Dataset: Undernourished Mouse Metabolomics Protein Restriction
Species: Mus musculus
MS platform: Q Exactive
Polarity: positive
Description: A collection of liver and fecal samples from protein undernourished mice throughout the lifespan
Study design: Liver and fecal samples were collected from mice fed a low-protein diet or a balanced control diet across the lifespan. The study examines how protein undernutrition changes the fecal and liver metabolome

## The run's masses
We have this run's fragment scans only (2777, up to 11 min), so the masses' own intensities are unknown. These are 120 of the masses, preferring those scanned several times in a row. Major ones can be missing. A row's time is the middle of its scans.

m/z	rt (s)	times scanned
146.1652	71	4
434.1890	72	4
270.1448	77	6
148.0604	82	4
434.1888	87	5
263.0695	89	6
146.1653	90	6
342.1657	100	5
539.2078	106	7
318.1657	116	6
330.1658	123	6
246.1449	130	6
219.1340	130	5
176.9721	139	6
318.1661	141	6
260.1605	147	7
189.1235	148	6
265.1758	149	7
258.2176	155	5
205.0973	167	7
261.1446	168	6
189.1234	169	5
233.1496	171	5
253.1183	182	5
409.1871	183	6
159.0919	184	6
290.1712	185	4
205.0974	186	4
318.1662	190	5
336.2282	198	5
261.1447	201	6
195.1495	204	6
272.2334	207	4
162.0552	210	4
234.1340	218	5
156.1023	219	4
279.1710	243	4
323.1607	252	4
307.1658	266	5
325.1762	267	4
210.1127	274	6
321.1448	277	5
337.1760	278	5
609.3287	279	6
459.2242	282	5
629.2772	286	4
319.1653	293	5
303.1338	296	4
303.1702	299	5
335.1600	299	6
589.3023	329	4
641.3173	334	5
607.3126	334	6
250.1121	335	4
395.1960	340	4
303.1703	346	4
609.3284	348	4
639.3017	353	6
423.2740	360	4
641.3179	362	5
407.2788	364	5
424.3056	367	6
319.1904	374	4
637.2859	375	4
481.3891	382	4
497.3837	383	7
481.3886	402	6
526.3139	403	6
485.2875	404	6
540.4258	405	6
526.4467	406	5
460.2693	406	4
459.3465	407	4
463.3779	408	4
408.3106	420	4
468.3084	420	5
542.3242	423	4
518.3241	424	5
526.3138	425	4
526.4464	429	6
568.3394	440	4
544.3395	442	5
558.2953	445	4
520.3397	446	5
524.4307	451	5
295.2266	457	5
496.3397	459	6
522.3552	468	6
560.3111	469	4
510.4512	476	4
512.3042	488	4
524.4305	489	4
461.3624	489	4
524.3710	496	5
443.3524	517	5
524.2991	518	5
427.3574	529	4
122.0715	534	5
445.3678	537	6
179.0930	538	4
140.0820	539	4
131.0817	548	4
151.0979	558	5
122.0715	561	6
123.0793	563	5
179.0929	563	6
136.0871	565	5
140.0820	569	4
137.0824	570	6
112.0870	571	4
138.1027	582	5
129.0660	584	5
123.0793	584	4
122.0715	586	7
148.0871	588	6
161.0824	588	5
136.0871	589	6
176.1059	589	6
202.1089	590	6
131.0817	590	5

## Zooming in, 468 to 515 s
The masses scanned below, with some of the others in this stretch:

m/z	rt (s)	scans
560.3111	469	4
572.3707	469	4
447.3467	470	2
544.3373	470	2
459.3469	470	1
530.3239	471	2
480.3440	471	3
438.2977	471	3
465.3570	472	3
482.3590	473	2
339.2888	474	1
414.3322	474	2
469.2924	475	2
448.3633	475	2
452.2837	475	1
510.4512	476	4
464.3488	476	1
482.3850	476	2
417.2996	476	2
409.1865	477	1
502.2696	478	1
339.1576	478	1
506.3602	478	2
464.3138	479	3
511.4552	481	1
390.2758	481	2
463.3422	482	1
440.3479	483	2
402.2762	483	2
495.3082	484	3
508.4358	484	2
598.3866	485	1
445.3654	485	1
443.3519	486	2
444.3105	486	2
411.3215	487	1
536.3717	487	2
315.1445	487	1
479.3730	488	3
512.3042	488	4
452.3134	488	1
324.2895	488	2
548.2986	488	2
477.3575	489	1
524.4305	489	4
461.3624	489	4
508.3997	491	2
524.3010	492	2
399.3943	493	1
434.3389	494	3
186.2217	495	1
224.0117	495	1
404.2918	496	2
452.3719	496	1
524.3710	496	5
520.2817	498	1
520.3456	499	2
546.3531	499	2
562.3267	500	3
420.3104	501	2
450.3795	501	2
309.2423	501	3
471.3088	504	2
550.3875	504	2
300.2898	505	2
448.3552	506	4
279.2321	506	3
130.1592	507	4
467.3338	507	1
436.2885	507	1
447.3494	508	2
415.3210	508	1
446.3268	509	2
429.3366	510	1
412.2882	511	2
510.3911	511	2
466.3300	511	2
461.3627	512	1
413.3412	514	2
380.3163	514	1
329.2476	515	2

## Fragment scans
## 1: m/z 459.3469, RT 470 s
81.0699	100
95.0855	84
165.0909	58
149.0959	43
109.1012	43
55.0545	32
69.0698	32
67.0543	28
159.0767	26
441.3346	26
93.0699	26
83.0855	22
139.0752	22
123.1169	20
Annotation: Mass differences fit H2O to 441.3346. Fragments with one fitting formula: 159.0767 C6H11N2O3+, 149.0959 C10H13O+, 123.1169 C9H15+, 109.1012 C8H13+, 95.0855 C7H11+, 93.0699 C7H9+, 83.0855 C6H11+, 81.0699 C6H9+, 69.0698 C5H9+, 67.0543 C5H7+, 55.0545 C4H7+. No confident formula. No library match.

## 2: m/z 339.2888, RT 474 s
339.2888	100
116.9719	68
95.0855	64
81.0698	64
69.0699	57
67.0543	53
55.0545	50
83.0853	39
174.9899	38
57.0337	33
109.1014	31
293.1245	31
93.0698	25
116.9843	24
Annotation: Ion formula C21H39O3+; adduct and structure open. Likely class: Glycerolipids. May be an in-source fragment.
Annotated peaks: 55.0545 = C4H7+ | 57.0337 = C3H5O+ | 67.0543 = C5H7+ | 69.0699 = C5H9+ | 81.0698 = C6H9+ | 83.0853 = C6H11+ | 93.0698 = C7H9+ | 95.0855 = C7H11+ | 109.1014 = C8H13+ | 339.2888 = C21H39O3+ (precursor)

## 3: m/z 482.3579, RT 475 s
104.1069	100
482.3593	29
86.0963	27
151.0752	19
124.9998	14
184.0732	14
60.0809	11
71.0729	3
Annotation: Tentatively the lipid LPC O-16:0 (C24H52NO6P, [M+H]+).
Annotated peaks: 60.0809 = C3H10N+ | 86.0963 = C5H12N+ | 104.1069 = C5H14NO+ | 124.9998 = C2H6O4P+ | 151.0752 = C9H11O2+ | 184.0732 = C5H15NO4P+ | 482.3593 = C24H53NO6P+ (precursor)

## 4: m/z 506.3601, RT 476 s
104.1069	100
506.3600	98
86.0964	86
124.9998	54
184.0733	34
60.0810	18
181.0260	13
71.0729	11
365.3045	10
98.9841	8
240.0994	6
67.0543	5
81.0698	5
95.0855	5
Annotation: Likely formula C26H52NO6P ([M+H]+, ion C26H53NO6P+). Likely class: Glycerophospholipids.
Annotated peaks: 60.0810 = C3H10N+ | 67.0543 = C5H7+ | 81.0698 = C6H9+ | 86.0964 = C5H12N+ | 95.0855 = C7H11+ | 98.9841 = H4O4P+ | 104.1069 = C5H14NO+ | 124.9998 = C2H6O4P+ | 181.0260 = C5H10O5P+ | 184.0733 = C5H15NO4P+ | 240.0994 = C8H19NO5P+ | 365.3045 = C23H41O3+ | 506.3600 = C26H53NO6P+ (precursor)

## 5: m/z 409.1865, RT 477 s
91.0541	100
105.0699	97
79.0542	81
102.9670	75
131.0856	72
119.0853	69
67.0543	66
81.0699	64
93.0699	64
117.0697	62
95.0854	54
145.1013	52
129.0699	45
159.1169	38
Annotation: Ion formula probably C21H29O8+. This spectrum alone may not be enough to confirm it.
Annotated peaks: 67.0543 = C5H7+ | 79.0542 = C6H7+ | 81.0699 = C6H9+ | 91.0541 = C7H7+ | 93.0699 = C7H9+ | 95.0854 = C7H11+ | 105.0699 = C8H9+ | 117.0697 = C9H9+ | 119.0853 = C9H11+ | 129.0699 = C10H9+ | 131.0856 = C10H11+ | 145.1013 = C11H13+ | 159.1169 = C12H15+

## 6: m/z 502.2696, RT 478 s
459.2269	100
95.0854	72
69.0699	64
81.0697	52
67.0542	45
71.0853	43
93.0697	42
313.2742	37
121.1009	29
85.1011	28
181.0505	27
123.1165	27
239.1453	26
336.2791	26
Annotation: Ion formula probably C23H46KNO6P+. This ion alone may not settle the call.
Annotated peaks: 67.0542 = C5H7+ | 69.0699 = C5H9+ | 71.0853 = C5H11+ | 81.0697 = C6H9+ | 85.1011 = C6H13+ | 93.0697 = C7H9+ | 95.0854 = C7H11+ | 121.1009 = C9H13+ | 123.1165 = C9H15+ | 313.2742 = C19H37O3+ | 459.2269 = C21H41KO6P+

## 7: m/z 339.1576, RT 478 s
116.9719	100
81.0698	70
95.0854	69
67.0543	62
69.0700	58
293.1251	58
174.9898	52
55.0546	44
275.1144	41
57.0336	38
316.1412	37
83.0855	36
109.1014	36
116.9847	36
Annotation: Fragments with one fitting formula: 109.1014 C8H13+, 95.0854 C7H11+, 83.0855 C6H11+, 81.0698 C6H9+, 69.0700 C5H9+, 67.0543 C5H7+, 57.0336 C3H5O+, 55.0546 C4H7+. No confident formula. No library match.

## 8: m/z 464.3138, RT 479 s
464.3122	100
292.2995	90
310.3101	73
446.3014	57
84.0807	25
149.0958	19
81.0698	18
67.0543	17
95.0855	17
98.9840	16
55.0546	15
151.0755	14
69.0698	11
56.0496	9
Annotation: C23H46NO6P, [M+H]+: LPE O-18:2 or an isomer (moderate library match). Class: ether lysophosphatidylethanolamine.
Annotated peaks: 81.0698 = C6H9+ | 84.0807 = C5H10N+ | 95.0855 = C7H11+ | 98.9840 = H4O4P+ | 292.2995 = C20H38N+ | 310.3101 = C20H40NO+ | 446.3014 = C23H45NO5P+ | 464.3122 = C23H47NO6P+ (precursor)

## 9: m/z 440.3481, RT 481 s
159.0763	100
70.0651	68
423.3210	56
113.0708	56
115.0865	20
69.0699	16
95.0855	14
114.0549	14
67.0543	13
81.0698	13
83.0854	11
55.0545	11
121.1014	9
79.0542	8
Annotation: C24H45N3O4, seen as [M+H]+: FA 18:1 amide of citrulline. The chain is known only by its carbons and double bonds. Compound class: N-acyl amide.
Annotated peaks: 55.0545 = C4H7+ | 67.0543 = C5H7+ | 69.0699 = C5H9+ | 70.0651 = C4H8N+ | 79.0542 = C6H7+ | 81.0698 = C6H9+ | 83.0854 = C6H11+ | 95.0855 = C7H11+ | 113.0708 = C5H9N2O+ | 114.0549 = C5H8NO2+ | 115.0865 = C5H11N2O+ | 121.1014 = C9H13+ | 159.0763 = C6H11N2O3+

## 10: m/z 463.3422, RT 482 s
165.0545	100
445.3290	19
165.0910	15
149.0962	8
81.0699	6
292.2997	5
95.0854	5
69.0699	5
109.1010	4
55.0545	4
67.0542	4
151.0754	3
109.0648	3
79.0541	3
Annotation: Ion formula C28H47O5+; adduct and structure open.
Annotated peaks: 55.0545 = C4H7+ | 69.0699 = C5H9+ | 81.0699 = C6H9+ | 95.0854 = C7H11+ | 109.1010 = C8H13+ | 149.0962 = C10H13O+ | 165.0545 = C9H9O3+ | 165.0910 = C10H13O2+

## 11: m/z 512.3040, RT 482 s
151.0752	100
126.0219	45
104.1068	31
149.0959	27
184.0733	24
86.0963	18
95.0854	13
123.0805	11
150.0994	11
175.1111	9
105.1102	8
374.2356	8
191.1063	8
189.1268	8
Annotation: Likely formula C27H45NO6S ([M+H]+, ion C27H46NO6S+).
Annotated peaks: 86.0963 = C5H12N+ | 95.0854 = C7H11+ | 104.1068 = C5H14NO+ | 123.0805 = C8H11O+ | 126.0219 = C2H8NO3S+ | 149.0959 = C10H13O+ | 151.0752 = C9H11O2+ | 175.1111 = C12H15O+ | 189.1268 = C13H17O+ | 191.1063 = C12H15O2+ | 374.2356 = C19H36NO4S+
Structure candidates for C27H45NO6S [M+H]+, most likely first: Cc1c(O)cc2c(c1C)OC(C)(CCCC(C)CCCC(C)CCC(=O)NCCS(=O)(=O)O)CC2 (in silico) 13% | something else 87%

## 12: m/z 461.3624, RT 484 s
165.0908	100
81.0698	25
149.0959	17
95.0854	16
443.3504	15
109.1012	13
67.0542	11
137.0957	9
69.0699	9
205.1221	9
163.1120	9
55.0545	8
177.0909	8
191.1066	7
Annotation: Ion formula C29H49O4+; adduct and structure open. Likely class: Prenol lipids.
Annotated peaks: 55.0545 = C4H7+ | 67.0542 = C5H7+ | 69.0699 = C5H9+ | 81.0698 = C6H9+ | 95.0854 = C7H11+ | 109.1012 = C8H13+ | 137.0957 = C9H13O+ | 149.0959 = C10H13O+ | 163.1120 = C11H15O+ | 165.0908 = C10H13O2+ | 177.0909 = C11H13O2+ | 191.1066 = C12H15O2+ | 205.1221 = C13H17O2+ | 443.3504 = C29H47O3+

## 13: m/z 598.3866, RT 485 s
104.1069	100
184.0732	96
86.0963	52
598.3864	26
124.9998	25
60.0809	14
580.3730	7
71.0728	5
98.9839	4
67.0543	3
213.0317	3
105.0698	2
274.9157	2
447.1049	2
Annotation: [M+H]+ of LPC 24:5, C32H56NO7P (rule-based lipid annotation).
Annotated peaks: 60.0809 = C3H10N+ | 86.0963 = C5H12N+ | 98.9839 = H4O4P+ | 104.1069 = C5H14NO+ | 124.9998 = C2H6O4P+ | 184.0732 = C5H15NO4P+ | 598.3864 = C32H57NO7P+ (precursor)

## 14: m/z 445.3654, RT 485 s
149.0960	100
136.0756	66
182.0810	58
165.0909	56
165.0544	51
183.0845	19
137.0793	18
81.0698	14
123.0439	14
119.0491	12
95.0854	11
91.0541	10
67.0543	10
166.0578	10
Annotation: Likely formula C29H48O3 ([M+H]+, ion C29H49O3+). Likely class: Prenol lipids.
Annotated peaks: 67.0543 = C5H7+ | 81.0698 = C6H9+ | 91.0541 = C7H7+ | 95.0854 = C7H11+ | 119.0491 = C8H7O+ | 123.0439 = C7H7O2+ | 149.0960 = C10H13O+ | 165.0544 = C9H9O3+ | 165.0909 = C10H13O2+

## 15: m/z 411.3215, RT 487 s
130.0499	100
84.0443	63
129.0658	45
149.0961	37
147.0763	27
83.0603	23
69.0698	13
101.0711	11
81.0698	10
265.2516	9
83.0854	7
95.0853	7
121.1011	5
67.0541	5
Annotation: Likely formula C23H42N2O4 ([M+H]+, ion C23H43N2O4+). Likely class: Carboxylic acids and derivatives.
Annotated peaks: 67.0541 = C5H7+ | 69.0698 = C5H9+ | 81.0698 = C6H9+ | 83.0603 = C4H7N2+ | 83.0854 = C6H11+ | 84.0443 = C4H6NO+ | 95.0853 = C7H11+ | 101.0711 = C4H9N2O+ | 121.1011 = C9H13+ | 129.0658 = C5H9N2O2+ | 130.0499 = C5H8NO3+ | 147.0763 = C5H11N2O3+ | 149.0961 = C10H13O+ | 265.2516 = C18H33O+

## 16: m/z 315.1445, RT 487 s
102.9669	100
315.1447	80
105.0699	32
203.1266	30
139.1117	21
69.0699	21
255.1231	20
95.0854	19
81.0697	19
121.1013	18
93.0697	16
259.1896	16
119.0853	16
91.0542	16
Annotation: Mass differences fit C2H4O2 to 255.1231, C6H8O6 to 139.1117. Fragments with one fitting formula: 139.1117 C9H15O+, 121.1013 C9H13+, 119.0853 C9H11+, 105.0699 C8H9+, 95.0854 C7H11+, 93.0697 C7H9+, 91.0542 C7H7+, 81.0697 C6H9+, 69.0699 C5H9+. Candidate ion formulas, none certain: C16H27O2S2+ 0.25. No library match.

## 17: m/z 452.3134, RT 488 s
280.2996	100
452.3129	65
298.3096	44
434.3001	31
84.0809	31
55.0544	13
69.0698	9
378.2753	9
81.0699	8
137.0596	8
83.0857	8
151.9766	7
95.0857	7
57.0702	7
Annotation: [M+H]+ of LPE O-17:1, C22H46NO6P.
Annotated peaks: 55.0544 = C4H7+ | 57.0702 = C4H9+ | 69.0698 = C5H9+ | 81.0699 = C6H9+ | 83.0857 = C6H11+ | 84.0809 = C5H10N+ | 95.0857 = C7H11+ | 137.0596 = C8H9O2+ | 280.2996 = C19H38N+ | 298.3096 = C19H40NO+ | 378.2753 = C19H41NO4P+ | 452.3129 = C22H47NO6P+ (precursor)

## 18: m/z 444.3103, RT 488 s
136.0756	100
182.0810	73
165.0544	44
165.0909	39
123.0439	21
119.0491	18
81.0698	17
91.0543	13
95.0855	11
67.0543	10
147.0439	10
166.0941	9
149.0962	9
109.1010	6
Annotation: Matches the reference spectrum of FA 18:2 amide of tyrosine: C27H41NO4, ion [M+H]+. (N-acyl amide).
Annotated peaks: 67.0543 = C5H7+ | 81.0698 = C6H9+ | 91.0543 = C7H7+ | 95.0855 = C7H11+ | 109.1010 = C8H13+ | 119.0491 = C8H7O+ | 123.0439 = C7H7O2+ | 136.0756 = C8H10NO+ | 147.0439 = C9H7O2+ | 149.0962 = C10H13O+ | 165.0544 = C9H9O3+ | 165.0909 = C10H13O2+ | 182.0810 = C9H12NO3+

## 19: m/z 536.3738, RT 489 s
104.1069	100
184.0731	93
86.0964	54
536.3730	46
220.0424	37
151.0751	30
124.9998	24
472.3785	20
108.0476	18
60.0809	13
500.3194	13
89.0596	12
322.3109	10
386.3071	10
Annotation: Lipid: LPC 19:1 (C27H54NO7P, [M+H]+).
Annotated peaks: 60.0809 = C3H10N+ | 86.0964 = C5H12N+ | 104.1069 = C5H14NO+ | 124.9998 = C2H6O4P+ | 151.0751 = C9H11O2+ | 184.0731 = C5H15NO4P+ | 322.3109 = C21H40NO+ | 536.3730 = C27H55NO7P+ (precursor)

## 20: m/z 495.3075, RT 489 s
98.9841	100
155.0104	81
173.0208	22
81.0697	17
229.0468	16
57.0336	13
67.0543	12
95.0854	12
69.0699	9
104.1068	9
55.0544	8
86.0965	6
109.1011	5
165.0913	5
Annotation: Likely formula C24H47O8P ([M+H]+, ion C24H48O8P+). Likely class: Glycerophospholipids.
Annotated peaks: 55.0544 = C4H7+ | 57.0336 = C3H5O+ | 67.0543 = C5H7+ | 69.0699 = C5H9+ | 81.0697 = C6H9+ | 95.0854 = C7H11+ | 98.9841 = H4O4P+ | 109.1011 = C8H13+ | 155.0104 = C3H8O5P+ | 165.0913 = C10H13O2+ | 173.0208 = C3H10O6P+ | 229.0468 = C6H14O7P+

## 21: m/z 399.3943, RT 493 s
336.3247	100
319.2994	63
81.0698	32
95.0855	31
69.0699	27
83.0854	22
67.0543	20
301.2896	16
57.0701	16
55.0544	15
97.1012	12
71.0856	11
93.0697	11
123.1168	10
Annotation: Fragments with one fitting formula: 123.1168 C9H15+, 97.1012 C7H13+, 95.0855 C7H11+, 93.0697 C7H9+, 83.0854 C6H11+, 81.0698 C6H9+, 71.0856 C5H11+, 69.0699 C5H9+, 67.0543 C5H7+, 57.0701 C4H9+, 55.0544 C4H7+. Candidate ion formulas, none certain: C24H51N2O2+ 0.43. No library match.

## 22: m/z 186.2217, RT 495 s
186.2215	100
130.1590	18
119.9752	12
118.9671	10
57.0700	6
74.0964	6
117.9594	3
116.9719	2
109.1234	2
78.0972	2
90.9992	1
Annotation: Ion formula C12H28N+; adduct and structure open. Likely class: Organonitrogen compounds.
Annotated peaks: 57.0700 = C4H9+ | 74.0964 = C4H12N+ | 130.1590 = C8H20N+ | 186.2215 = C12H28N+ (precursor)

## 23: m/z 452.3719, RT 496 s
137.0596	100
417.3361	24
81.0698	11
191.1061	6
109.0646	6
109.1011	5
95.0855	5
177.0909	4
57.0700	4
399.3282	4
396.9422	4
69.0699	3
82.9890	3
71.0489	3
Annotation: Ion formula probably C27H50NO4+.
Annotated peaks: 57.0700 = C4H9+ | 81.0698 = C6H9+ | 95.0855 = C7H11+ | 109.0646 = C7H9O+ | 109.1011 = C8H13+ | 137.0596 = C8H9O2+ | 177.0909 = C11H13O2+ | 191.1061 = C12H15O2+ | 417.3361 = C27H45O3+

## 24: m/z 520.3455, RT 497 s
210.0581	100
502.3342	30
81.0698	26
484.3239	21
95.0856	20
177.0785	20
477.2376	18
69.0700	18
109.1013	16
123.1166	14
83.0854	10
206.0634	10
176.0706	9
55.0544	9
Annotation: Mass differences fit H2O to 502.3342, 2 H2O to 484.3239. Candidate ion formulas, none certain: C30H50NO4S+ 0.74. If C30H50NO4S+: assigned ions: 502.3342 C30H48NO3S+, 484.3239 C30H46NO2S+, 210.0581 C10H12NO2S+, 206.0634 C11H12NOS+, 176.0706 C10H10NO2+, 123.1166 C9H15+, 109.1013 C8H13+, 95.0856 C7H11+, 83.0854 C6H11+, 81.0698 C6H9+, 69.0700 C5H9+, 55.0544 C4H7+. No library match.

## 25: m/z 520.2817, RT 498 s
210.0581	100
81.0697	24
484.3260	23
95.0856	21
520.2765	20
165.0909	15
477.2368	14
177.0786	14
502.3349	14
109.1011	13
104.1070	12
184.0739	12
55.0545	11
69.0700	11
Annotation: Fragments with one fitting formula: 109.1011 C8H13+, 104.1070 C5H14NO+, 95.0856 C7H11+, 81.0697 C6H9+, 69.0700 C5H9+, 55.0545 C4H7+. No confident formula. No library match.

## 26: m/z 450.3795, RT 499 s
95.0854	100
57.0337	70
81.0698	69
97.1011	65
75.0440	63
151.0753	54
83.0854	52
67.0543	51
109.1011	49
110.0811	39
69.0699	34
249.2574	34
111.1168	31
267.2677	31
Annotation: Likely formula C24H48O6 ([M+NH4]+, ion C24H52NO6+). Likely class: Fatty Acyls.
Annotated peaks: 57.0337 = C3H5O+ | 67.0543 = C5H7+ | 69.0699 = C5H9+ | 75.0440 = C3H7O2+ | 81.0698 = C6H9+ | 83.0854 = C6H11+ | 95.0854 = C7H11+ | 97.1011 = C7H13+ | 109.1011 = C8H13+ | 111.1168 = C8H15+ | 151.0753 = C9H11O2+

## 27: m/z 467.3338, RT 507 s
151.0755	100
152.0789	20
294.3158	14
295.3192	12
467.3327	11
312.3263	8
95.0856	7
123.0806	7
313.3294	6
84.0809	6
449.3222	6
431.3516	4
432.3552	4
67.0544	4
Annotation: Likely the lipid LPE O-18:1 (C23H48NO6P, [M+H]+). What was isolated is the M+1 isotope of that ion.

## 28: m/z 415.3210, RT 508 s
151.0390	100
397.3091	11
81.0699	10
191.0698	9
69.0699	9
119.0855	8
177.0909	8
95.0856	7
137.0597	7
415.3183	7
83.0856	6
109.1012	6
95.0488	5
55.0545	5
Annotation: Ion formula C27H43O3+; adduct and structure open.
Annotated peaks: 55.0545 = C4H7+ | 69.0699 = C5H9+ | 81.0699 = C6H9+ | 83.0856 = C6H11+ | 95.0488 = C6H7O+ | 95.0856 = C7H11+ | 109.1012 = C8H13+ | 119.0855 = C9H11+ | 137.0597 = C8H9O2+ | 151.0390 = C8H7O3+ | 177.0909 = C11H13O2+ | 191.0698 = C11H11O3+ | 397.3091 = C27H41O2+ | 415.3183 = C27H43O3+ (precursor)

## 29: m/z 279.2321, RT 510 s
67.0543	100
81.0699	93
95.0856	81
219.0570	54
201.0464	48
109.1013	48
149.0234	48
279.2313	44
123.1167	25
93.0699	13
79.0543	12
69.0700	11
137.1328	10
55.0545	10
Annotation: Ion formula C18H31O2+; adduct and structure open. Likely class: Fatty Acyls.
Annotated peaks: 55.0545 = C4H7+ | 67.0543 = C5H7+ | 69.0700 = C5H9+ | 79.0543 = C6H7+ | 81.0699 = C6H9+ | 93.0699 = C7H9+ | 95.0856 = C7H11+ | 109.1013 = C8H13+ | 123.1167 = C9H15+ | 137.1328 = C10H17+ | 279.2313 = C18H31O2+ (precursor)

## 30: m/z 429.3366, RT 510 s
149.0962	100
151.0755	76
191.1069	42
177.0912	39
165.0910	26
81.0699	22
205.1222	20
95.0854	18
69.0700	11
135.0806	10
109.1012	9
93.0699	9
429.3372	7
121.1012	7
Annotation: Ion formula C28H45O3+; adduct and structure open. Likely class: Prenol lipids.
Annotated peaks: 69.0700 = C5H9+ | 81.0699 = C6H9+ | 93.0699 = C7H9+ | 95.0854 = C7H11+ | 109.1012 = C8H13+ | 121.1012 = C9H13+ | 135.0806 = C9H11O+ | 149.0962 = C10H13O+ | 151.0755 = C9H11O2+ | 165.0910 = C10H13O2+ | 177.0912 = C11H13O2+ | 191.1069 = C12H15O2+ | 205.1222 = C13H17O2+ | 429.3372 = C28H45O3+ (precursor)

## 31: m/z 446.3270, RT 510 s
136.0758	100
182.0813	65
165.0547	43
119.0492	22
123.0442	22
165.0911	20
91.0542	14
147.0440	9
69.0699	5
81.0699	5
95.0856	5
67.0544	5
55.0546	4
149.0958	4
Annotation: Ion formula C27H44NO4+; adduct and structure open. Likely class: Carboxylic acids and derivatives.
Annotated peaks: 55.0546 = C4H7+ | 67.0544 = C5H7+ | 69.0699 = C5H9+ | 81.0699 = C6H9+ | 91.0542 = C7H7+ | 95.0856 = C7H11+ | 119.0492 = C8H7O+ | 123.0442 = C7H7O2+ | 136.0758 = C8H10NO+ | 147.0440 = C9H7O2+ | 149.0958 = C10H13O+ | 165.0547 = C9H9O3+ | 165.0911 = C10H13O2+ | 182.0813 = C9H12NO3+

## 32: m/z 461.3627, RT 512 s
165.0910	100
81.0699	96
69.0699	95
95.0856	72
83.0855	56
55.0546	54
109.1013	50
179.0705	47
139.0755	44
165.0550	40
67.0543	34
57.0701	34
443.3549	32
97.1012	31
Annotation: Ion formula C29H49O4+; adduct and structure open. Likely class: Prenol lipids. A better scan would help confirm this.
Annotated peaks: 55.0546 = C4H7+ | 57.0701 = C4H9+ | 67.0543 = C5H7+ | 69.0699 = C5H9+ | 81.0699 = C6H9+ | 83.0855 = C6H11+ | 95.0856 = C7H11+ | 97.1012 = C7H13+ | 109.1013 = C8H13+ | 139.0755 = C8H11O2+ | 165.0550 = C9H9O3+ | 165.0910 = C10H13O2+ | 179.0705 = C10H11O3+

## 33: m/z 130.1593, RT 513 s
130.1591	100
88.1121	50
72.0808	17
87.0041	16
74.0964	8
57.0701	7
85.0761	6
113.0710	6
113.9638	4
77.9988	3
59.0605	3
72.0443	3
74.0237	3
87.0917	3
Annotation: Ion formula C8H20N+; adduct and structure open. Likely class: Organonitrogen compounds.
Annotated peaks: 57.0701 = C4H9+ | 72.0808 = C4H10N+ | 74.0964 = C4H12N+ | 88.1121 = C5H14N+ | 130.1591 = C8H20N+ (precursor)

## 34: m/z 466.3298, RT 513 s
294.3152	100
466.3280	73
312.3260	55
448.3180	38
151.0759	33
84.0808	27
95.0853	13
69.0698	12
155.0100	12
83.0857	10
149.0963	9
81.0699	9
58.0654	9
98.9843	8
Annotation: Likely formula C23H48NO6P ([M+H]+, ion C23H49NO6P+). Likely class: Glycerophospholipids.
Annotated peaks: 58.0654 = C3H8N+ | 69.0698 = C5H9+ | 81.0699 = C6H9+ | 83.0857 = C6H11+ | 84.0808 = C5H10N+ | 95.0853 = C7H11+ | 98.9843 = H4O4P+ | 149.0963 = C10H13O+ | 151.0759 = C9H11O2+ | 155.0100 = C3H8O5P+ | 294.3152 = C20H40N+ | 312.3260 = C20H42NO+ | 448.3180 = C23H47NO5P+ | 466.3280 = C23H49NO6P+ (precursor)

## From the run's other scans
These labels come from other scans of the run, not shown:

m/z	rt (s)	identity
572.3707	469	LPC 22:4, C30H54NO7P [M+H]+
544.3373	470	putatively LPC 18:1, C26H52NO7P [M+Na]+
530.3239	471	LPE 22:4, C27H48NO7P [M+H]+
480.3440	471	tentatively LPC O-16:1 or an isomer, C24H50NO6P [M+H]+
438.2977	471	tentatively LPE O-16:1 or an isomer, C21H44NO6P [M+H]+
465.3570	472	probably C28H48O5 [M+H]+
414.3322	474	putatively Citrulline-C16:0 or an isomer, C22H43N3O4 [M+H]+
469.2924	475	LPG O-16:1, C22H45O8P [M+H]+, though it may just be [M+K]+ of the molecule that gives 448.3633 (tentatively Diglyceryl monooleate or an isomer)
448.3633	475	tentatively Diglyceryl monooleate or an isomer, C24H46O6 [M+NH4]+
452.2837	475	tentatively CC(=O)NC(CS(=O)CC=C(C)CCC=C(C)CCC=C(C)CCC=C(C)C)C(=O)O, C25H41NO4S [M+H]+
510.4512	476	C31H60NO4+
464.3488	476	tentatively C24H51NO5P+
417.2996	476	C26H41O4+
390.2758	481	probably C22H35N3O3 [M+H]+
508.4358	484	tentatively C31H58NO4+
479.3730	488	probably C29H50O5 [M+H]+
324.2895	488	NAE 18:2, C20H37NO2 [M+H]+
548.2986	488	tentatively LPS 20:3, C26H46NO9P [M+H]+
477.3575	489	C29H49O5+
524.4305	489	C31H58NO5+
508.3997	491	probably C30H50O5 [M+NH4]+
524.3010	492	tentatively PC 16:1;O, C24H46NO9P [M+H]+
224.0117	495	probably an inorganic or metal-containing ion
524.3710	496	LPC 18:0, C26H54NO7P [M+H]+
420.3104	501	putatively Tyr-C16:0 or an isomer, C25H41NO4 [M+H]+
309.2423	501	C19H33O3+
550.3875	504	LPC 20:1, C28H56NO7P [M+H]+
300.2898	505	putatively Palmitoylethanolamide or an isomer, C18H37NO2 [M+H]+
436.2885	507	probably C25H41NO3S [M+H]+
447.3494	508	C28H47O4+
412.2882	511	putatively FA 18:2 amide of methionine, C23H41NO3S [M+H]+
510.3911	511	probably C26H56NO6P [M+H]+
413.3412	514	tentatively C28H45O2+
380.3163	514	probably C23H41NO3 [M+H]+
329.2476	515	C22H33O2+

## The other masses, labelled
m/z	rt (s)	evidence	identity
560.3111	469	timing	probably [M+K]+ of the molecule that gives 544.3373 (putatively LPC 18:1)
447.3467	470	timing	probably [M+H-H2O]+ of the molecule that gives 465.3570 (C28H48O5)
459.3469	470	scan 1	unknown
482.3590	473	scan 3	tentatively LPC O-16:0, C24H52NO6P [M+H]+
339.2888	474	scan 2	C21H39O3+
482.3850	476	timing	probably [M+NH4]+ of the molecule that gives 465.3570 (C28H48O5)
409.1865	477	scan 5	tentatively C21H29O8+
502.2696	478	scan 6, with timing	probably [M+K]+ of the molecule that gives 464.3138 (tentatively LPE O-18:2 or an isomer)
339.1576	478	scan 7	unknown
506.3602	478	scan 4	probably C26H52NO6P [M+H]+
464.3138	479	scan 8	tentatively LPE O-18:2 or an isomer, C23H46NO6P [M+H]+
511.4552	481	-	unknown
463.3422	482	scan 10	C28H47O5+
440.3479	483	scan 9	putatively FA 18:1 amide of citrulline, C24H45N3O4 [M+H]+
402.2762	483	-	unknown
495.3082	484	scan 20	probably C24H47O8P [M+H]+
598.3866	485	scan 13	LPC 24:5, C32H56NO7P [M+H]+
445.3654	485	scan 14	probably C29H48O3 [M+H]+
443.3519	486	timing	probably [M+H-2H2O]+ of the molecule that gives 479.3730 (C29H50O5)
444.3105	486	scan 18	putatively FA 18:2 amide of tyrosine, C27H41NO4 [M+H]+
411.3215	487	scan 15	probably C23H42N2O4 [M+H]+
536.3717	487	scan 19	LPC 19:1, C27H54NO7P [M+H]+
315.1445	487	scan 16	unknown
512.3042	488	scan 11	probably C27H45NO6S [M+H]+
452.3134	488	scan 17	LPE O-17:1, C22H46NO6P [M+H]+
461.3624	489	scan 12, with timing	probably [M+H-H2O]+ of the molecule that gives 479.3730 (C29H50O5)
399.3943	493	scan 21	unknown
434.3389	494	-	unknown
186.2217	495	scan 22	C12H28N+
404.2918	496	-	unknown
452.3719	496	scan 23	tentatively C27H50NO4+
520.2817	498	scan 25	unknown
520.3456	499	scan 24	unknown
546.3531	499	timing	probably [M+Na]+ of the molecule that gives 524.3710 (LPC 18:0)
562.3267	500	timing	probably [M+K]+ of the molecule that gives 524.3710 (LPC 18:0)
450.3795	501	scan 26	probably C24H48O6 [M+NH4]+
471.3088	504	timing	probably [M+K]+ of the molecule that gives 450.3795 (C24H48O6)
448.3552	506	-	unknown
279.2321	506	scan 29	C18H31O2+
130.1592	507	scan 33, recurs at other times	C8H20N+ (perhaps background, or a peak's tail)
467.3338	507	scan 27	perhaps an isotope peak of C23H49NO6P+
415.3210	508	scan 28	C27H43O3+
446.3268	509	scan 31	C27H44NO4+
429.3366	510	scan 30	C28H45O3+
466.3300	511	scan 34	probably C23H48NO6P [M+H]+
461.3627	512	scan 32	probably C29H49O4+

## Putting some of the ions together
- At 470 s, 2 masses probably come from one molecule, putatively LPC 18:1 (C26H52NO7P): 544.3373 [M+Na]+ and 560.3111 [M+K]+.
- At 472 s, 3 masses probably come from one molecule, C28H48O5: 465.3570 [M+H]+, 482.3850 [M+NH4]+ and 447.3467 [M+H-H2O]+.
- At 479 s, 2 masses probably come from one molecule, tentatively LPE O-18:2 or an isomer (C23H46NO6P): 464.3138 [M+H]+ and 502.2696 [M+K]+.
- At 488 s, 3 masses probably come from one molecule, C29H50O5: 479.3730 [M+H]+, 461.3624 [M+H-H2O]+ and 443.3519 [M+H-2H2O]+.
- At 496 s, 3 masses probably come from one molecule, LPC 18:0 (C26H54NO7P): 524.3710 [M+H]+, 546.3531 [M+Na]+ and 562.3267 [M+K]+.
- At 501 s, 2 masses probably come from one molecule, C24H48O6: 450.3795 [M+NH4]+ and 471.3088 [M+K]+.